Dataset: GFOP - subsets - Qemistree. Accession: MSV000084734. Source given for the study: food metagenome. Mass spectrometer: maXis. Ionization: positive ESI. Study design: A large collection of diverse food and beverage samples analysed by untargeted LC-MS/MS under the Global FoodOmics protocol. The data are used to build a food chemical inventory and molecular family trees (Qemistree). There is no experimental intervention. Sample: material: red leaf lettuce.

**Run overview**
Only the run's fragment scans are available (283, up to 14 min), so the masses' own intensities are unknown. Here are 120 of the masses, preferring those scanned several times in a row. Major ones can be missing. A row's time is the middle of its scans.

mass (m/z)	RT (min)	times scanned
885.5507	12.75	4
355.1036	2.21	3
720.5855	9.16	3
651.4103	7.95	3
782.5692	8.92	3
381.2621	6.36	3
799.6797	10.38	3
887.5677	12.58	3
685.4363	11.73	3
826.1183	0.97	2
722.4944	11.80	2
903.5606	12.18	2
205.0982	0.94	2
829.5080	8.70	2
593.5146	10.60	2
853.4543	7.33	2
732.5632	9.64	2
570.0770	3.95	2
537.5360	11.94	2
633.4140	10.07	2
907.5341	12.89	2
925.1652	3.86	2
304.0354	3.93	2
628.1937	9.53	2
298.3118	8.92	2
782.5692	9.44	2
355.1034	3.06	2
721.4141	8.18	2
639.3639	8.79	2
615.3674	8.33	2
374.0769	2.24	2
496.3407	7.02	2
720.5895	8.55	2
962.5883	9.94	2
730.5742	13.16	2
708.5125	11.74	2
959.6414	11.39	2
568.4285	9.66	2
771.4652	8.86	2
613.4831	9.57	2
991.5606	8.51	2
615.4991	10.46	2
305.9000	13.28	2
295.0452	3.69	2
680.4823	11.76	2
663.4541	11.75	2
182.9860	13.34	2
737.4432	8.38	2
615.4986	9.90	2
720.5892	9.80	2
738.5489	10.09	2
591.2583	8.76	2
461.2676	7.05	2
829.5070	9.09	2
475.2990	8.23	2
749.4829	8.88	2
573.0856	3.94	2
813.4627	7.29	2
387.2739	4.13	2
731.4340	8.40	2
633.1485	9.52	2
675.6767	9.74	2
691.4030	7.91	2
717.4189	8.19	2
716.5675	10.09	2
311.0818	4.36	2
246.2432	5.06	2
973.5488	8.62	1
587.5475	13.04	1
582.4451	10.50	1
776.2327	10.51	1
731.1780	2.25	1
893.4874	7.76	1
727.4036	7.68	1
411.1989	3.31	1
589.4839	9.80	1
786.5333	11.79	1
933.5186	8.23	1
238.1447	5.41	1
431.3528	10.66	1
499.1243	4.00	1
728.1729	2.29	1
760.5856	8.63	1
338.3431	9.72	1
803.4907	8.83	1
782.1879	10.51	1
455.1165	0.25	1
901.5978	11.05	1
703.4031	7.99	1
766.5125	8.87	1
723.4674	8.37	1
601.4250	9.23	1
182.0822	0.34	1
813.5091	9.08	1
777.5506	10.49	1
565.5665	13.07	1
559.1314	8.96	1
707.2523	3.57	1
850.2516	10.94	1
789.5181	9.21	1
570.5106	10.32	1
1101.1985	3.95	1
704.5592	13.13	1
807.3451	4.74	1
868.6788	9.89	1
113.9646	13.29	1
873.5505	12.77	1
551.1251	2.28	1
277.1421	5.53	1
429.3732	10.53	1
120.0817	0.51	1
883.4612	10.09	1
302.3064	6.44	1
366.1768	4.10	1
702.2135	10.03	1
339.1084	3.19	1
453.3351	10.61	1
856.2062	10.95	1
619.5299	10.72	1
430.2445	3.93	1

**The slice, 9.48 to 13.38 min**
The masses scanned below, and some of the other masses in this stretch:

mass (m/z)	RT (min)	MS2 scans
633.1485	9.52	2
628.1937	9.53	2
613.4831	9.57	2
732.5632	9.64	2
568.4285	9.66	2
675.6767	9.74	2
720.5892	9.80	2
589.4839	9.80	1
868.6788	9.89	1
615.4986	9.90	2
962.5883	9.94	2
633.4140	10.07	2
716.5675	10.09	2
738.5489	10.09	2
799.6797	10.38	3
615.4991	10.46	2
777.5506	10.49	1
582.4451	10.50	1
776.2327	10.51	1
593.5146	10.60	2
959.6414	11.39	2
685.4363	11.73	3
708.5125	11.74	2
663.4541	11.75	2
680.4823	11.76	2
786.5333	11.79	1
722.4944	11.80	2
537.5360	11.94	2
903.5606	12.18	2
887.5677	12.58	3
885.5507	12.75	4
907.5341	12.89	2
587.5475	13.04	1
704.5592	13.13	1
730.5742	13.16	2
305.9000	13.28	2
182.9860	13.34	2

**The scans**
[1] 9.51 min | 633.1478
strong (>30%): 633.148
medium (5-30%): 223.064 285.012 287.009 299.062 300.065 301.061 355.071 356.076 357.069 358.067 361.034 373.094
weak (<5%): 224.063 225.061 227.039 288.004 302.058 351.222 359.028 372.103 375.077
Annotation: No confident formula. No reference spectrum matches. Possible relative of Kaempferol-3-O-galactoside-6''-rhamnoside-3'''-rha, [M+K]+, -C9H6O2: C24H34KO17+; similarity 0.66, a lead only.

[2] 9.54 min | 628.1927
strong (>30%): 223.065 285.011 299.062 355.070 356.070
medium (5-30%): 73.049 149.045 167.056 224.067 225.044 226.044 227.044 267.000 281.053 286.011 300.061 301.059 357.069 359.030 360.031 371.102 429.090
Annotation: Reads as siloxane background ion. (p = 0.95)

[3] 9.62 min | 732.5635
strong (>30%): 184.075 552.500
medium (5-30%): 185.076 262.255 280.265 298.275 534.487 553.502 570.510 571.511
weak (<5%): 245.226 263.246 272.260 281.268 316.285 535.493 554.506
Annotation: Losses from the precursor: C6H10O5 to 570.510, C6H12O6 to 552.500. No confident formula. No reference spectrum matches.

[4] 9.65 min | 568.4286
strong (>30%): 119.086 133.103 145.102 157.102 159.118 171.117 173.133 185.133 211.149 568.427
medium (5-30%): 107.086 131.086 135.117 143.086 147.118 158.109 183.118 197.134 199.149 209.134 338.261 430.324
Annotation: Small ions: 173.133 C13H17+, 159.118 C12H15+, 157.102 C12H13+, 147.118 C11H15+, 145.102 C11H13+, 133.103 C10H13+, 131.086 C10H11+, 119.086 C9H11+, 107.086 C8H11+. No confident formula. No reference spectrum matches.

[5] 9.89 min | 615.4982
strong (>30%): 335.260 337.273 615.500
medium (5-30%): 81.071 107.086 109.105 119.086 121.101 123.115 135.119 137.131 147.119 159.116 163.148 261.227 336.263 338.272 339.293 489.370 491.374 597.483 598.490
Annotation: Small ions: 121.101 C9H13+, 119.086 C9H11+, 107.086 C8H11+, 81.071 C6H9+. No confident formula. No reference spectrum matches.

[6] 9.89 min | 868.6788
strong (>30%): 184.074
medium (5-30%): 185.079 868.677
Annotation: Lipid PC 42:3 (C50H94NO8P, [M+H]+); chains and positions are not fixed. (p = 0.93).
Annotated peaks:
184.074: C5H15NO4P+
868.677: C50H95NO8P+ (precursor)

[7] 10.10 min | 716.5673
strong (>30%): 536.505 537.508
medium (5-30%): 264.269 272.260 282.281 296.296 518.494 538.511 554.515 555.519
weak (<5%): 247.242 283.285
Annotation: Composition C40H78NO9+; not identified further. (p = 0.99). Class: Sphingolipids.
Annotated peaks:
264.269: C18H34N+
272.260: C16H34NO2+
282.281: C18H36NO+
296.296: C19H38NO+
518.494: C34H64NO2+
536.505: C34H66NO3+
554.515: C34H68NO4+

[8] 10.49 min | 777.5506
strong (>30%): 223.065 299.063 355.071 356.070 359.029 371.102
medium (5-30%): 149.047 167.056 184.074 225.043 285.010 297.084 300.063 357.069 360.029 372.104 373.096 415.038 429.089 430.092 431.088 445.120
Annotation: Reads as siloxane background ion. (p = 0.95)

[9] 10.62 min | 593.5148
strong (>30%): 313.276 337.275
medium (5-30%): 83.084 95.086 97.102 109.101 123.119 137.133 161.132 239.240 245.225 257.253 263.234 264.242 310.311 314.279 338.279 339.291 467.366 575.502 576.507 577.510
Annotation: Small ions: 137.133 C10H17+, 97.102 C7H13+, 95.086 C7H11+. Ranked ion formulas (unconfirmed): C35H70NaO5+ 0.08. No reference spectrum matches.

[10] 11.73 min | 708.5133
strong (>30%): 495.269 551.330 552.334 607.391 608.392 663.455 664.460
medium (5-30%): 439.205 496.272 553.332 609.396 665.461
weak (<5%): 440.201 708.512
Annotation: Losses from the precursor: C2H7N to 663.455. Ranked ion formulas (unconfirmed): C37H76NO7P2+ 0.13. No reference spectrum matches.

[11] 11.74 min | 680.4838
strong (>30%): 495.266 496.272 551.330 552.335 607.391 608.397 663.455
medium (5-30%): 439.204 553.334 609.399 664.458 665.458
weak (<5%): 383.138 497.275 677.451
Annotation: Best ion formula, uncertain: C42H67NO4P+.

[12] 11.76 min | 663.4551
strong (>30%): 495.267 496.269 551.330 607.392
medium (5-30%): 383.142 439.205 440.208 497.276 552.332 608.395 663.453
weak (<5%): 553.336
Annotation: [M+H]+, C42H63O4P, CC(C)(C)c1ccc(OP(=O)(Oc2ccc(C(C)(C)C)cc2C(C)(C)C)Oc2ccc(C(C)(C)C)cc2C(C)(C)C)c(C(C)(C)C)c1, Tris(2,4-di-tert-butylphenyl)phosphate [level 2]. (Organic phosphoric acids and derivatives).
Annotated peaks:
383.142: C22H24O4P+
439.205: C26H32O4P+
495.267: C30H40O4P+
551.330: C34H48O4P+
607.392: C38H56O4P+ (loss of C4H8)
663.453: C42H64O4P+ (precursor)

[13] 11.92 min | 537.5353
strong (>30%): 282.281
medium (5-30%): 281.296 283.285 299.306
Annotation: [M+H]+ of C34H68N2O2; a weak lead is N-[2-(hexadecanoylamino)ethyl]hexadecanamide, CCCCCCCCCCCCCCCC(=O)NCCNC(=O)CCCCCCCCCCCCCCC or something close to it. (p = 0.68).
Annotated peaks:
281.296: C18H37N2+
282.281: C18H36NO+

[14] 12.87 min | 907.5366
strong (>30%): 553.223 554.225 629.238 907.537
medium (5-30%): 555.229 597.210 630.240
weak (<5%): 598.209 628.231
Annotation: Best ion formula, uncertain: C55H72N4NaO6+. (p = 0.51).
Annotated peaks:
553.223: C33H30N4NaO3+
629.238: C35H34N4NaO6+
907.537: C55H72N4NaO6+ (precursor)
Candidates for C55H72N4O6 [M+Na]+, with the chance of each:
Pheophytin-b, C=Cc1c(C)c2cc3nc(c4c5[nH]c(cc6nc(cc1[nH]2)C(C=O)=C6CC)c(C)c5C(=O)C4C(=O)OC)C(CCC(=O)OCC=C(C)CCCC(C)CCCC(C)CCCC(C)C)C3C 12%
not listed 88%

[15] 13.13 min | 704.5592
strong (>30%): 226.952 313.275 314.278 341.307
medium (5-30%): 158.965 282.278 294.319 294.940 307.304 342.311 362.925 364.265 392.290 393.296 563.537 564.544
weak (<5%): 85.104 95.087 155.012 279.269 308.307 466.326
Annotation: Composition C39H79NO7P+; not identified further. (p = 1.00). Class: Glycerophospholipids.
Annotated peaks:
95.087: C7H11+
279.269: C19H35O+
294.319: C20H40N+
313.275: C19H37O3+
341.307: C21H41O3+

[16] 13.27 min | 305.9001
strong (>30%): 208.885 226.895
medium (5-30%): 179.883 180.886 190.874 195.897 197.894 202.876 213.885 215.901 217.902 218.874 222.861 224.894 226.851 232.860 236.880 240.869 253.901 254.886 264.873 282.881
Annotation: Reads as inorganic or metal-containing ion. (p = 0.80)

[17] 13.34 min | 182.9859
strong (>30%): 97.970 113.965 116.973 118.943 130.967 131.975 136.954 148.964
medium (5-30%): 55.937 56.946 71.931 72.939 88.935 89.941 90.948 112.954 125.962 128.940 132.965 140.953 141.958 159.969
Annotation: Reads as inorganic or metal-containing ion. (p = 0.80)

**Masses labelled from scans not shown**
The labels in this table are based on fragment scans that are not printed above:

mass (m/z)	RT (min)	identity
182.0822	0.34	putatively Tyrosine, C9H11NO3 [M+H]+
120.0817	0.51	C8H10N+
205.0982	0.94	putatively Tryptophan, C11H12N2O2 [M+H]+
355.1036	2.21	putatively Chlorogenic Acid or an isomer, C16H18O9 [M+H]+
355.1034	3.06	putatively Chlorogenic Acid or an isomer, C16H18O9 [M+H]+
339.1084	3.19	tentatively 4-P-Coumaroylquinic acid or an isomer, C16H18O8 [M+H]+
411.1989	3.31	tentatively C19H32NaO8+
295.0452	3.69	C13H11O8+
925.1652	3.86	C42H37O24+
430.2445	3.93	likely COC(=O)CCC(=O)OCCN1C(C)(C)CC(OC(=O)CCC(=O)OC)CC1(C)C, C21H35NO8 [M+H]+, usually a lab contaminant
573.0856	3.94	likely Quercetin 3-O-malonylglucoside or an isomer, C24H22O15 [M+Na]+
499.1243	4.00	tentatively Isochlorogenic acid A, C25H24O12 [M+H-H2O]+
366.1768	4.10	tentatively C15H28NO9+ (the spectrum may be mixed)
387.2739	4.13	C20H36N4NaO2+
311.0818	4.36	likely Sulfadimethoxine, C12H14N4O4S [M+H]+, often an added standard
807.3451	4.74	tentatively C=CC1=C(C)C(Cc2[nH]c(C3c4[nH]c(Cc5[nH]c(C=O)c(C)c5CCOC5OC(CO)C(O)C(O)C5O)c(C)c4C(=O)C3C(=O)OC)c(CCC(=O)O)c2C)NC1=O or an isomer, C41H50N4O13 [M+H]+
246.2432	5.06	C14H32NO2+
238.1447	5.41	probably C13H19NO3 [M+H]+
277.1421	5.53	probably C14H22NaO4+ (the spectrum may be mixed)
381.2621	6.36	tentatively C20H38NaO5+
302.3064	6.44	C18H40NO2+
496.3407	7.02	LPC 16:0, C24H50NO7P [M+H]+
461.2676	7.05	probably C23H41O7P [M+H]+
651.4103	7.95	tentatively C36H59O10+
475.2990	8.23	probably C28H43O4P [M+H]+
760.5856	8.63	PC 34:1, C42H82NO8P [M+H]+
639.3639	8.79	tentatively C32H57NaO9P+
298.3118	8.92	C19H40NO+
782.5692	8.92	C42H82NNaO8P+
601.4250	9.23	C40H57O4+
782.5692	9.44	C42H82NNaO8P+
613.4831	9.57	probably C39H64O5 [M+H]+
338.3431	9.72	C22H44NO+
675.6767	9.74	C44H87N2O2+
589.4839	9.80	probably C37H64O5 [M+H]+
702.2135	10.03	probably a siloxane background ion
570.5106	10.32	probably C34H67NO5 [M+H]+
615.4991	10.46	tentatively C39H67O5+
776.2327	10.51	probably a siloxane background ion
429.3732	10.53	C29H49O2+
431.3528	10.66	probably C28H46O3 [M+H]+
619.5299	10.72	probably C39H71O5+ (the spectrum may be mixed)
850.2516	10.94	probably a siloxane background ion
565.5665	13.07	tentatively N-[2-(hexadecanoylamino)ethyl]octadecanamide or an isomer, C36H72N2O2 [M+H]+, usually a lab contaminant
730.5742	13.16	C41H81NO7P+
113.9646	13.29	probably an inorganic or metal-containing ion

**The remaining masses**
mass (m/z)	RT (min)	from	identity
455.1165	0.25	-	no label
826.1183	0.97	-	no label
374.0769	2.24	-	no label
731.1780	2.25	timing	probably [2M+Na]+ of the molecule that gives 355.1036 (putatively Chlorogenic Acid or an isomer)
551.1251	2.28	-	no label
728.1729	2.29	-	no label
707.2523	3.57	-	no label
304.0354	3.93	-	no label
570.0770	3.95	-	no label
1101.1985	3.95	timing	probably [2M+H]+ of the molecule that gives 573.0856 (likely Quercetin 3-O-malonylglucoside or an isomer)
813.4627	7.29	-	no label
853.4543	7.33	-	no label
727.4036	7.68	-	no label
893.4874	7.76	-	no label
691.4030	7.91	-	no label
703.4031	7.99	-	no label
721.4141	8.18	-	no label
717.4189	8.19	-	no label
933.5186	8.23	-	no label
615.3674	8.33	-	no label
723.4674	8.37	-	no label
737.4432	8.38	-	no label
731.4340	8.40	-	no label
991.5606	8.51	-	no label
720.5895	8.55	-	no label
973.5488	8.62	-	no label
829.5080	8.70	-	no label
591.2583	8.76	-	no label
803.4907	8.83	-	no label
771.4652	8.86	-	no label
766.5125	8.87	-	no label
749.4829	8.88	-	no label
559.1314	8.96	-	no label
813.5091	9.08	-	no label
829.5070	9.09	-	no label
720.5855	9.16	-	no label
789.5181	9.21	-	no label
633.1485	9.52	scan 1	no label
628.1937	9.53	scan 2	probably a siloxane background ion
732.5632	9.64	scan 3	no label
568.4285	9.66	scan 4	no label
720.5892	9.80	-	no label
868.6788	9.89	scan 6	PC 42:3, C50H94NO8P [M+H]+
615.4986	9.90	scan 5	no label
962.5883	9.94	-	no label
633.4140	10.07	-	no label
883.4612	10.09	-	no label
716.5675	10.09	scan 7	C40H78NO9+
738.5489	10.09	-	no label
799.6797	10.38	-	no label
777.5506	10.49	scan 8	probably a siloxane background ion
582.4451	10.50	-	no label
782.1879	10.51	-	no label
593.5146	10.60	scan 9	no label
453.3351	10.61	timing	probably [M+Na]+ of the molecule that gives 431.3528 (C28H46O3)
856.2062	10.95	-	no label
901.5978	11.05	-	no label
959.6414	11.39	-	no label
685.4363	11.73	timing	probably [M+Na]+ of the molecule that gives 663.4541 (putatively Tris(2,4-di-tert-butylphenyl)phosphate), usually a lab contaminant
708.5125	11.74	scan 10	no label
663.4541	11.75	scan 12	putatively Tris(2,4-di-tert-butylphenyl)phosphate, C42H63O4P [M+H]+, usually a lab contaminant
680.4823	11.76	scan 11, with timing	probably [M+NH4]+ of the molecule that gives 663.4541 (putatively Tris(2,4-di-tert-butylphenyl)phosphate), usually a lab contaminant
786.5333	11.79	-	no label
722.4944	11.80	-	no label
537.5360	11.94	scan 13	tentatively N-[2-(hexadecanoylamino)ethyl]hexadecanamide or an isomer, C34H68N2O2 [M+H]+, usually a lab contaminant
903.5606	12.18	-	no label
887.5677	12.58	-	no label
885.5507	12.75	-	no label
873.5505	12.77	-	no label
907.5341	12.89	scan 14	tentatively C55H72N4NaO6+
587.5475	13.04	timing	probably [M+Na]+ of the molecule that gives 565.5665 (tentatively N-[2-(hexadecanoylamino)ethyl]octadecanamide or an isomer), usually a lab contaminant
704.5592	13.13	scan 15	C39H79NO7P+
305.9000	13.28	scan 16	probably an inorganic or metal-containing ion
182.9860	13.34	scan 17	probably an inorganic or metal-containing ion

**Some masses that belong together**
- At 2.21 min, 2 masses probably come from one molecule, putatively Chlorogenic Acid or an isomer (C16H18O9): 355.1036 [M+H]+ and 731.1780 [2M+Na]+.
- At 3.94 min, 2 masses probably come from one molecule, likely Quercetin 3-O-malonylglucoside or an isomer (C24H22O15): 573.0856 [M+Na]+ and 1101.1985 [2M+H]+.
- At 10.66 min, 2 masses probably come from one molecule, C28H46O3: 431.3528 [M+H]+ and 453.3351 [M+Na]+.
- At 11.75 min, 3 masses probably come from one molecule, putatively Tris(2,4-di-tert-butylphenyl)phosphate (C42H63O4P), usually a lab contaminant: 663.4541 [M+H]+, 685.4363 [M+Na]+ and 680.4823 [M+NH4]+.
- At 13.07 min, 2 masses probably come from one molecule, tentatively N-[2-(hexadecanoylamino)ethyl]octadecanamide or an isomer (C36H72N2O2), usually a lab contaminant: 565.5665 [M+H]+ and 587.5475 [M+Na]+.